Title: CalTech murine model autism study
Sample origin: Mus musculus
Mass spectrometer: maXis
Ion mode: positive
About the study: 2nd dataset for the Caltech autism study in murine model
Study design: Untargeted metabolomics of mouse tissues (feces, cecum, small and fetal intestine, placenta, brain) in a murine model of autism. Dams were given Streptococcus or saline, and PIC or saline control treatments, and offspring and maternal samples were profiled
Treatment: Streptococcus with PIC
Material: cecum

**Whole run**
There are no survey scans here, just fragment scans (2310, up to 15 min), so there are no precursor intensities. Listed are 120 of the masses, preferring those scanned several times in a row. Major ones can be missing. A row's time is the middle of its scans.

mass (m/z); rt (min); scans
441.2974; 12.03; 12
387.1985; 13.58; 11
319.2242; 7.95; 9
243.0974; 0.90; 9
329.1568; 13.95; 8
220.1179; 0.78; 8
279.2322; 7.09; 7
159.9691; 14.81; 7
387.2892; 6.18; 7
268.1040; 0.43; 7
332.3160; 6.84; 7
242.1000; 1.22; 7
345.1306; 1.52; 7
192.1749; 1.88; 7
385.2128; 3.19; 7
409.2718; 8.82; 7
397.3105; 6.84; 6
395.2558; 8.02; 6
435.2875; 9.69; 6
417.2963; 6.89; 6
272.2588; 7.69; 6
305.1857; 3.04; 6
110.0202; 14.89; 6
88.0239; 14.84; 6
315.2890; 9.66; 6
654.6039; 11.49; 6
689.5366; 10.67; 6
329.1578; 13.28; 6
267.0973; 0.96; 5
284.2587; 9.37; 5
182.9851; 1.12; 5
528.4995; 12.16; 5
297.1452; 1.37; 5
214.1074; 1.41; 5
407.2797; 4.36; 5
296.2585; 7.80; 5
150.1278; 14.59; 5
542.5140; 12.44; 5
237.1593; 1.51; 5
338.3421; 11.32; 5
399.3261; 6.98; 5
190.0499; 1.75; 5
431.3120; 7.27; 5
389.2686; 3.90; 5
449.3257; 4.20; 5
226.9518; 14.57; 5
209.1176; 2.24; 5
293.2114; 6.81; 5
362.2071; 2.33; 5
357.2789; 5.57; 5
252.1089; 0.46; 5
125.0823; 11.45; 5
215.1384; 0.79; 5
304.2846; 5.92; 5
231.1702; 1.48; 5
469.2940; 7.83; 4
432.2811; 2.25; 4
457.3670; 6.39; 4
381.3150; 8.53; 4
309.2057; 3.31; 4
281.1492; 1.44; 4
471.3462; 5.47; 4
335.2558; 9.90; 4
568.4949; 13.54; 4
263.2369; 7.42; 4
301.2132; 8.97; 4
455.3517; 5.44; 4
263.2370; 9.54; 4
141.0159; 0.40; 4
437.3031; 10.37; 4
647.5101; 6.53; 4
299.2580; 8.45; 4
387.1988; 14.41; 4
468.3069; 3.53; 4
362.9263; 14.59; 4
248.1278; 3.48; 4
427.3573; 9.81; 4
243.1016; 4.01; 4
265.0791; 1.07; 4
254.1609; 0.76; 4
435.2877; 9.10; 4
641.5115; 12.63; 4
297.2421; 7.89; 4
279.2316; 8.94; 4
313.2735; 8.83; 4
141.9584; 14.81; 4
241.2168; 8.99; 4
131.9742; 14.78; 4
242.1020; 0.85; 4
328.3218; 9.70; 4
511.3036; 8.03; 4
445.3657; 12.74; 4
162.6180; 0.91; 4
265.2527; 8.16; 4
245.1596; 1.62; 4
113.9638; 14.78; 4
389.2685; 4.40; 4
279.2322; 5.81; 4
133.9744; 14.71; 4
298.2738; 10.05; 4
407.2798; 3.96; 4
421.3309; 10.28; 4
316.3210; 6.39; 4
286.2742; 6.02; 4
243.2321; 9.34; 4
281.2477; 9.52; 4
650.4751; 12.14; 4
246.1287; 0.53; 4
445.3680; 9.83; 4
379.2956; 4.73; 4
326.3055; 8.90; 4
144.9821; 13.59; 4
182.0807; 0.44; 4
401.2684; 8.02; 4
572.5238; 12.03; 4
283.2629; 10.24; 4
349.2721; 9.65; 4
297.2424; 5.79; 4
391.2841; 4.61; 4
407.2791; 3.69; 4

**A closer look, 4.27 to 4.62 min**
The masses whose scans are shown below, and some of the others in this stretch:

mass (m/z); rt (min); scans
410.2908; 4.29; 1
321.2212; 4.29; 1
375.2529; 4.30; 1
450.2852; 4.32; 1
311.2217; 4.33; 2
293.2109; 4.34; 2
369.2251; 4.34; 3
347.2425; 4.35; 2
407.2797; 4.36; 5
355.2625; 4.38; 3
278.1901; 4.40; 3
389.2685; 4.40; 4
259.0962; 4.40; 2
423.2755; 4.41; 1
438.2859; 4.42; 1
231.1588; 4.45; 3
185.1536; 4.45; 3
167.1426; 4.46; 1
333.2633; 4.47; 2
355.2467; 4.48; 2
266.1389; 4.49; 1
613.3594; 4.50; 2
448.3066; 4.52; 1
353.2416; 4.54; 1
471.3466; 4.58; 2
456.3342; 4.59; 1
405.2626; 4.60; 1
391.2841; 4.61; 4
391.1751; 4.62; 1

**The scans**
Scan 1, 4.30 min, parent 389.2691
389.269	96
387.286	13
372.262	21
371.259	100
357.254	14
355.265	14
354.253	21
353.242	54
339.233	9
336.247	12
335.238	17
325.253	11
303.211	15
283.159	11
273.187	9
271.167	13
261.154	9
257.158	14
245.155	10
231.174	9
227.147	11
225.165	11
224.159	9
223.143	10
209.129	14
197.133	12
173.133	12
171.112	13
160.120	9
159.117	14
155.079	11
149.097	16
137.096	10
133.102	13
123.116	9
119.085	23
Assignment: Composition C24H37O4+; not identified further.
Peak assignments:
119.085 C9H11+
123.116 C9H15+
133.102 C10H13+
137.096 C9H13O+
149.097 C10H13O+
159.117 C12H15+
173.133 C13H17+
197.133 C15H17+
225.165 C17H21+
231.174 C16H23O+
245.155 C16H21O2+
271.167 C18H23O2+
273.187 C18H25O2+
303.211 C23H27+
325.253 C23H33O+ (loss of CH2O2 + H2O)
335.238 C24H31O+ (loss of 3 H2O)
339.233 C23H31O2+
371.259 C24H35O3+ (loss of H2O)
389.269 C24H37O4+ precursor

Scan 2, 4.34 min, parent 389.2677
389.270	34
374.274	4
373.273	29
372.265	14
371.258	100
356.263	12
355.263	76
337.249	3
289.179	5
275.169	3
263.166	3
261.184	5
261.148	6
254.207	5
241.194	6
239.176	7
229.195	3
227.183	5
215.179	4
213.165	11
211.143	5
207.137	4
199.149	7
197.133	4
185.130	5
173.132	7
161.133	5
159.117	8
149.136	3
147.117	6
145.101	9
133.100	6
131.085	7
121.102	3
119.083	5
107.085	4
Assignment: Composition C24H37O4+; not identified further.
Peak assignments:
107.085 C8H11+
131.085 C10H11+
145.101 C11H13+
147.117 C11H15+
159.117 C12H15+
161.133 C12H17+
173.132 C13H17+
197.133 C15H17+
199.149 C15H19+
213.165 C16H21+
215.179 C16H23+
241.194 C18H25+
261.148 C16H21O3+
261.184 C17H25O2+
289.179 C18H25O3+
371.258 C24H35O3+ (loss of H2O)
389.270 C24H37O4+ precursor

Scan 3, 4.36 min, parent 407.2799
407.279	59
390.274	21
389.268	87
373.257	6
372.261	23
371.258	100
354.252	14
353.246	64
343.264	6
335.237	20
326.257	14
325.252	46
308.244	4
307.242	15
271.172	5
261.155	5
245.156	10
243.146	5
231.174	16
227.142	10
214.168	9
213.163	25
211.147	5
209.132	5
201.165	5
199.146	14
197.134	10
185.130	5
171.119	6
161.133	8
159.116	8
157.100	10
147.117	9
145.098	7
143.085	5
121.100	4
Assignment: Formula C24H38O5, ion [M+H]+. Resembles 3-alpha-7-beta-12-keto (C(=O)(O)CCC(C)C1CCC2C3C(O)CC4CC(O)CCC4(C)C3CC(=O)C12C) but not peak for peak; possibly an isomer.
Peak assignments:
121.100 C9H13+
143.085 C11H11+
147.117 C11H15+
157.100 C12H13+
159.116 C12H15+
161.133 C12H17+
201.165 C15H21+
209.132 C16H17+
211.147 C16H19+
213.163 C16H21+
231.174 C16H23O+
245.156 C16H21O2+
307.242 C23H31+
325.252 C23H33O+
335.237 C24H31O+
343.264 C23H35O2+ (loss of CH2O2 + H2O)
353.246 C24H33O2+ (loss of 3 H2O)
371.258 C24H35O3+ (loss of 2 H2O)
389.268 C24H37O4+ (loss of H2O)
407.279 C24H39O5+ precursor

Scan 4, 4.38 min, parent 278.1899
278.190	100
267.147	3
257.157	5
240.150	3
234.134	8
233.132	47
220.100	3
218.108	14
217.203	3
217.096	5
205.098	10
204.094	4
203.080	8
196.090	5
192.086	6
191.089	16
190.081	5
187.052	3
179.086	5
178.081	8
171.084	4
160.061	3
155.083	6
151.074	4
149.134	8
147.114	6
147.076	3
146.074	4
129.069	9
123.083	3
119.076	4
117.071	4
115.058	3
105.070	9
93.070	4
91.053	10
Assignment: Composition C20H24N+; not identified further.

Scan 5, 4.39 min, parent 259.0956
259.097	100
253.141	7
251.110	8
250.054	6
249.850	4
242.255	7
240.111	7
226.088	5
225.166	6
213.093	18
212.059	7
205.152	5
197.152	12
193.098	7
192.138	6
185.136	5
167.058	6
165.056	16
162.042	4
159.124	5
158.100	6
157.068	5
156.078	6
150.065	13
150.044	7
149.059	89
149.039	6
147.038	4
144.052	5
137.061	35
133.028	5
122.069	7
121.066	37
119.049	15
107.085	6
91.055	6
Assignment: [M+H]+ of C15H14O4; best candidate, uncertain: O-Desmethylangolensin, CC(C(=O)c1ccc(O)cc1O)c1ccc(O)cc1.
Peak assignments:
91.055 C7H7+
107.085 C8H11+
119.049 C8H7O+
121.066 C8H9O+
133.028 C8H5O2+
137.061 C8H9O2+
149.059 C9H9O2+
165.056 C9H9O3+ (loss of C6H6O)
213.093 C14H13O2+ (loss of CH2O2)
259.097 C15H15O4+ precursor
Possible structures for C15H14O4 [M+H]+ (probability):
O-Desmethylangolensin, CC(C(=O)c1ccc(O)cc1O)c1ccc(O)cc1: 0.57
other: 0.43

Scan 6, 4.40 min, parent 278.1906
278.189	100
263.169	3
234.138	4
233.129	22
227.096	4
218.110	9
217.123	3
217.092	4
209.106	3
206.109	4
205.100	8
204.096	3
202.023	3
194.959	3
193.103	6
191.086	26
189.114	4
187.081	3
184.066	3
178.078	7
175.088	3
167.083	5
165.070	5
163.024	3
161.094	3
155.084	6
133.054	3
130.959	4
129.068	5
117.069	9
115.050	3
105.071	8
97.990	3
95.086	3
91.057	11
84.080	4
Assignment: Composition C20H24N+; not identified further. This scan alone may not settle the call.

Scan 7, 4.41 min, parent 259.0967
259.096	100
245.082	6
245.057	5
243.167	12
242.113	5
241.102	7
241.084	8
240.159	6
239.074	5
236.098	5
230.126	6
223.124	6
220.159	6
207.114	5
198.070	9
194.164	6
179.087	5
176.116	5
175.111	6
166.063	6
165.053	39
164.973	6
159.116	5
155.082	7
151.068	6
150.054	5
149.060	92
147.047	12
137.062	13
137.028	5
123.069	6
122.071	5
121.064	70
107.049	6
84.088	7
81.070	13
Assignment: C15H15O4+; most likely C15H14O4 as [M+H]+. No structure assigned.
Peak assignments:
81.070 C6H9+
107.049 C7H7O+
121.064 C8H9O+
149.060 C9H9O2+
159.116 C12H15+ (loss of C3O4)
175.111 C12H15O+ (loss of C3O3)
179.087 C14H11+ (loss of CH4O4)
241.084 C15H13O3+ (loss of H2O)
245.082 C14H13O4+ (loss of CH2)
259.096 C15H15O4+ precursor
Possible structures for C15H14O4 [M+H]+ (probability):
O-Desmethylangolensin, CC(C(=O)c1ccc(O)cc1O)c1ccc(O)cc1: 0.25
other: 0.75

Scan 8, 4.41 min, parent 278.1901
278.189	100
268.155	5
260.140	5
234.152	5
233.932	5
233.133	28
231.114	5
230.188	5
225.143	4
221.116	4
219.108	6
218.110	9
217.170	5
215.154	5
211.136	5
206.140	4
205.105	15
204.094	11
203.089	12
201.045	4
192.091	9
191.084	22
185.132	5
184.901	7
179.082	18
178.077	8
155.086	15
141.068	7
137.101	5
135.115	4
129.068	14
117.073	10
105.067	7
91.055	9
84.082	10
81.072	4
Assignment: Composition C20H24N+; not identified further.

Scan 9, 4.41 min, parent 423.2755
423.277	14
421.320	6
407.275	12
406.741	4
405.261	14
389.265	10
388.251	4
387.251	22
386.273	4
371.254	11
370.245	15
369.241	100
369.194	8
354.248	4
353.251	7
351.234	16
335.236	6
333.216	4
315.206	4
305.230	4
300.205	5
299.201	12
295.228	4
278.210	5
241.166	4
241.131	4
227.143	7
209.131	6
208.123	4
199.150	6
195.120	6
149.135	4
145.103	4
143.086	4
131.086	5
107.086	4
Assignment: C24H39O6+; most likely C24H38O6 as [M+H]+. No structure assigned.
Peak assignments:
131.086 C10H11+
209.131 C16H17+
227.143 C16H19O+
295.228 C18H31O3+
351.234 C24H31O2+
369.241 C24H33O3+ (loss of 3 H2O)
387.251 C24H35O4+ (loss of 2 H2O)
405.261 C24H37O5+ (loss of H2O)
423.277 C24H39O6+ precursor

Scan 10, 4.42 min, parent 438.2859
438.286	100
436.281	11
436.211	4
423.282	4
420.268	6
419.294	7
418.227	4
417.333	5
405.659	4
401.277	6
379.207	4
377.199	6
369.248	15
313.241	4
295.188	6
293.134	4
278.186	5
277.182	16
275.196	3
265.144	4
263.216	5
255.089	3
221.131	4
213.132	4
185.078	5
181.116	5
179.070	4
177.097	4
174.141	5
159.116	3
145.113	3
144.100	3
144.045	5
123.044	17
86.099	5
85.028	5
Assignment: Ion formula probably C24H40NO6+. This scan alone may not settle the call.

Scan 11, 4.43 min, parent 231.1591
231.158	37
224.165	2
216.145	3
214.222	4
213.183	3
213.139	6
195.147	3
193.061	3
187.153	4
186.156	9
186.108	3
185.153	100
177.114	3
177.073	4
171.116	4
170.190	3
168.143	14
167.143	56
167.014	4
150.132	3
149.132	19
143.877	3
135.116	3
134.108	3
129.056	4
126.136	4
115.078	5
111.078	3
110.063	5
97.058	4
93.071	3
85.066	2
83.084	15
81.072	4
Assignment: C12H23O4+; most likely C12H22O4 as [M+H]+. No structure assigned.
Peak assignments:
83.084 C6H11+
149.132 C11H17+
167.143 C11H19O+ (loss of CH2O2 + H2O)
185.153 C11H21O2+ (loss of CH2O2)
231.158 C12H23O4+ precursor

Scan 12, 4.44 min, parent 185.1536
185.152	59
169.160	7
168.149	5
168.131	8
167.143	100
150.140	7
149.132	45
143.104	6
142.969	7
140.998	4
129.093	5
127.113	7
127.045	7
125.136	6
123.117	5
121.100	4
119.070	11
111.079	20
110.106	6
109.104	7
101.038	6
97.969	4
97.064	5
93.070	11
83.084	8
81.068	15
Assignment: [M+H]+ of C11H20O2; a weak lead is gamma-Undecalactone, CCCCCCCC1CCC(=O)O1 or something close to it.
Peak assignments:
93.070 C7H9+
97.064 C6H9O+ (loss of C5H12O)
111.079 C7H11O+ (loss of C4H10O)
121.100 C9H13+
123.117 C9H15+ (loss of C2H6O2)
149.132 C11H17+ (loss of 2 H2O)
167.143 C11H19O+ (loss of H2O)
185.152 C11H21O2+ precursor

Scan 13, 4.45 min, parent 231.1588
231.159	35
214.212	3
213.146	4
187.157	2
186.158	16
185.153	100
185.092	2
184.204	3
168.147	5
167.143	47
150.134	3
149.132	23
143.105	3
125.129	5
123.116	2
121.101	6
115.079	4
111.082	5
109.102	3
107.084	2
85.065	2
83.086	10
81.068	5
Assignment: C12H23O4+; most likely C12H22O4 as [M+H]+. No structure assigned.
Peak assignments:
83.086 C6H11+
121.101 C9H13+
149.132 C11H17+
167.143 C11H19O+ (loss of CH2O2 + H2O)
185.153 C11H21O2+ (loss of CH2O2)
231.159 C12H23O4+ precursor

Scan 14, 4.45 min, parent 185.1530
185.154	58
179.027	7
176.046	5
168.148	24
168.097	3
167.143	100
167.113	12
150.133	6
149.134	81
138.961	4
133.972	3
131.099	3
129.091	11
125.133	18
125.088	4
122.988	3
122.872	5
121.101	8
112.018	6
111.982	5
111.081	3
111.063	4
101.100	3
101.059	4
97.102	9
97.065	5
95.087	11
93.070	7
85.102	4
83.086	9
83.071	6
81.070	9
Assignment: [M+H]+ of C11H20O2; a weak lead is gamma-Undecalactone, CCCCCCCC1CCC(=O)O1 or something close to it.
Peak assignments:
81.070 C6H9+
83.086 C6H11+
85.102 C6H13+
93.070 C7H9+
95.087 C7H11+ (loss of C4H10O2)
97.065 C6H9O+ (loss of C5H12O)
97.102 C7H13+ (loss of C4H8O2)
121.101 C9H13+
125.133 C9H17+ (loss of C2H4O2)
129.091 C7H13O2+ (loss of C4H8)
167.143 C11H19O+ (loss of H2O)
185.154 C11H21O2+ precursor
Possible structures for C11H20O2 [M+H]+ (probability):
gamma-Undecalactone, CCCCCCCC1CCC(=O)O1: 0.09
CCCCCCC1(C)CCC(=O)O1: 0.07
9-Methyldecano-4-lactone, CC(C)CCCCC1CCC(=O)O1: 0.05
5-methyl-6-pentyloxan-2-one, CCCCCC1OC(=O)CCC1C: 0.04
other: 0.75

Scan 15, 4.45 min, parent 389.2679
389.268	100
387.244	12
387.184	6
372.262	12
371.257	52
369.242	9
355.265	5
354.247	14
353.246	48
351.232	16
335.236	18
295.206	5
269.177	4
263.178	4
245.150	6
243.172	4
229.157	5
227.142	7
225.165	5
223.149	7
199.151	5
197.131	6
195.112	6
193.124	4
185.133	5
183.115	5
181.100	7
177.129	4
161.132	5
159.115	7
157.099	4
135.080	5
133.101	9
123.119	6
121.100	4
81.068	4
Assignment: Appears at about the same time as scan 3, and together they fit one molecule, C24H38O5, as [M+H]+ there and [M+H-H2O]+ here. The ion is then C24H37O4+.
Peak assignments:
133.101 C10H13+
135.080 C9H11O+
161.132 C12H17+
177.129 C12H17O+
181.100 C14H13+
185.133 C14H17+
193.124 C12H17O2+
225.165 C17H21+
227.142 C16H19O+
229.157 C16H21O+
295.206 C21H27O+
335.236 C24H31O+ (loss of 3 H2O)
353.246 C24H33O2+ (loss of 2 H2O)
371.257 C24H35O3+ (loss of H2O)
389.268 C24H37O4+ precursor
Possible structures (probability):
3-Dehydrocholic acid, CC(CCC(=O)O)C1CCC2C3C(O)CC4CC(=O)CCC4(C)C3CC(O)C12C as [M+H-H2O]+: 0.12
3,12-Diketocholanic acid, CC(CCC(=O)O)C1CCC2C3CCC4CC(=O)CCC4(C)C3CC(=O)C12C as [M+H]+: 0.08
3beta-Hydroxy-11-oxo-5beta-chol-8-en-24-oic Acid, CC(CCC(=O)O)C1CCC2C3=C(C(=O)CC21C)C1(C)CCC(O)CC1CC3 as [M+H]+: 0.07
3beta-Hydroxy-7-oxochol-5-en-24-oic Acid, CC(CCC(=O)O)C1CCC2C3C(=O)C=C4CC(O)CCC4(C)C3CCC12C as [M+H]+: 0.06
3,6-Diketocholanic acid, CC(CCC(=O)O)C1CCC2C3CC(=O)C4CC(=O)CCC4(C)C3CCC12C as [M+H]+: 0.06
other: 0.61

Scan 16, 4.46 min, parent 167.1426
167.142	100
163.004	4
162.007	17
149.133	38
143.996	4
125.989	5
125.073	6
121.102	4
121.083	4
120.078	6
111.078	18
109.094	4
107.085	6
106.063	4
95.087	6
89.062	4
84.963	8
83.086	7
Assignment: C11H19O+; most likely C11H18O as [M+H]+. No structure assigned.

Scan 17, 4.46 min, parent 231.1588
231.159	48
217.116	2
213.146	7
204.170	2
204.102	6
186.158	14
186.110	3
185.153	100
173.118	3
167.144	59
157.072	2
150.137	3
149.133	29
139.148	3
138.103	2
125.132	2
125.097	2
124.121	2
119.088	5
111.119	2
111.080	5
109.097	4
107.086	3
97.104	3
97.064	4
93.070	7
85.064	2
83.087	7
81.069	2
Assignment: C12H23O4+; most likely C12H22O4 as [M+H]+. No structure assigned.
Peak assignments:
93.070 C7H9+
111.080 C7H11O+
149.133 C11H17+
167.144 C11H19O+ (loss of CH2O2 + H2O)
185.153 C11H21O2+ (loss of CH2O2)
231.159 C12H23O4+ precursor

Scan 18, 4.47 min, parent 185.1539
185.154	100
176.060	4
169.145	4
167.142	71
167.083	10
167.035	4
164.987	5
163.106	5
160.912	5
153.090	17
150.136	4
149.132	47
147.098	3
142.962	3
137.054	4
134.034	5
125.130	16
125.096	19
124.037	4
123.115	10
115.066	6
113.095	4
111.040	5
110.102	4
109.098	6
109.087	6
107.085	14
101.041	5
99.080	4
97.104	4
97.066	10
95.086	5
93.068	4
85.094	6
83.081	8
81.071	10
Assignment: C11H21O2+; most likely C11H20O2 as [M+H]+. No structure assigned. Likely class: Lactones.
Peak assignments:
81.071 C6H9+
95.086 C7H11+ (loss of C4H10O2)
97.066 C6H9O+ (loss of C5H12O)
99.080 C6H11O+ (loss of C5H10O)
107.085 C8H11+
113.095 C7H13O+ (loss of C4H8O)
125.096 C8H13O+ (loss of C3H8O)
149.132 C11H17+ (loss of 2 H2O)
167.142 C11H19O+ (loss of H2O)
185.154 C11H21O2+ precursor
Possible structures for C11H20O2 [M+H]+ (probability):
delta-Undecalactone, CCCCCCC1CCCC(=O)O1: 0.11
5-methyl-6-pentyloxan-2-one, CCCCCC1OC(=O)CCC1C: 0.08
4-methyl-6-pentyloxan-2-one, CCCCCC1CC(C)CC(=O)O1: 0.06
6-methyl-5-pentyloxan-2-one, CCCCCC1CCC(=O)OC1C: 0.06
9-Methyldecano-4-lactone, CC(C)CCCCC1CCC(=O)O1: 0.05
other: 0.64

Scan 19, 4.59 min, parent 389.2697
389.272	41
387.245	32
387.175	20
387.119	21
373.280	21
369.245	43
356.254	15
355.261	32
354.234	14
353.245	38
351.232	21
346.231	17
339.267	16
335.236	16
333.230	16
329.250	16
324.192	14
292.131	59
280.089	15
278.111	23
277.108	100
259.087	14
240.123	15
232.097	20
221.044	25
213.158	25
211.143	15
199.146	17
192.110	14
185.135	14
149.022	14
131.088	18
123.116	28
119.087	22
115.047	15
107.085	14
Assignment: This mass peaks at the same time as that of scan 3, and the two masses fit one molecule, C24H38O5, as [M+H]+ there and [M+H-H2O]+ here. That would make the ion C24H37O4+.

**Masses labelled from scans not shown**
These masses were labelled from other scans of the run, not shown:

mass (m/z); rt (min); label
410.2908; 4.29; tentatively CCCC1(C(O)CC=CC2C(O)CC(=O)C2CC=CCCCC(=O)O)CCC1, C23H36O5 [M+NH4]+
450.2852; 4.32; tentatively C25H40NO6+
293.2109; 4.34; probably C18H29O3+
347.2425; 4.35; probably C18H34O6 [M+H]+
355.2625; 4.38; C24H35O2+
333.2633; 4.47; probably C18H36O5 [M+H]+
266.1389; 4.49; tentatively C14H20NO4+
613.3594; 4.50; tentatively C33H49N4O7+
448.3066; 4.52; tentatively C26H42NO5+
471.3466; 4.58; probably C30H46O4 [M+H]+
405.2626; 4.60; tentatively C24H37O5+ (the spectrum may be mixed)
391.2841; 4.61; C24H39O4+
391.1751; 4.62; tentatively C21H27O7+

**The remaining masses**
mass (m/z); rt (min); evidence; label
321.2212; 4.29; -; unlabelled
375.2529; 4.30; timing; probably [M+H-H2O]+ of the molecule that gives 410.2908 (C23H36O5)
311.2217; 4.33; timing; probably [M+H-2H2O]+ of the molecule that gives 347.2425 (C18H34O6)
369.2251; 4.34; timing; probably [M+Na]+ of the molecule that gives 347.2425 (C18H34O6)
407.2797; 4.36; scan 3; tentatively 3-alpha-7-beta-12-keto or an isomer, C24H38O5 [M+H]+
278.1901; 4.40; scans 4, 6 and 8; probably C20H24N+
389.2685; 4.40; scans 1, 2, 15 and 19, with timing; probably [M+H-H2O]+ of the molecule that gives 407.2797 (tentatively 3-alpha-7-beta-12-keto or an isomer)
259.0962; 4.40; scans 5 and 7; tentatively O-Desmethylangolensin, C15H14O4 [M+H]+
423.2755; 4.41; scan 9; probably C24H38O6 [M+H]+
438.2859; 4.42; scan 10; tentatively C24H40NO6+
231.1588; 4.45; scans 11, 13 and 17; probably C12H22O4 [M+H]+
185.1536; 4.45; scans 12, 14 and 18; tentatively gamma-Undecalactone or an isomer, C11H20O2 [M+H]+
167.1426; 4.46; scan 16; probably C11H18O [M+H]+
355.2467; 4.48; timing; probably [M+Na]+ of the molecule that gives 333.2633 (C18H36O5)
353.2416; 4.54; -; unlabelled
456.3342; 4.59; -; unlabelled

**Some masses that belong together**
- At 4.29 min, 2 masses probably come from one molecule, tentatively CCCC1(C(O)CC=CC2C(O)CC(=O)C2CC=CCCCC(=O)O)CCC1 (C23H36O5): 410.2908 [M+NH4]+ and 375.2529 [M+H-H2O]+.
- At 4.35 min, 3 masses probably come from one molecule, C18H34O6: 347.2425 [M+H]+, 369.2251 [M+Na]+ and 311.2217 [M+H-2H2O]+.
- At 4.36 min, 2 masses probably come from one molecule, tentatively 3-alpha-7-beta-12-keto or an isomer (C24H38O5): 407.2797 [M+H]+ and 389.2685 [M+H-H2O]+.
- At 4.47 min, 2 masses probably come from one molecule, C18H36O5: 333.2633 [M+H]+ and 355.2467 [M+Na]+.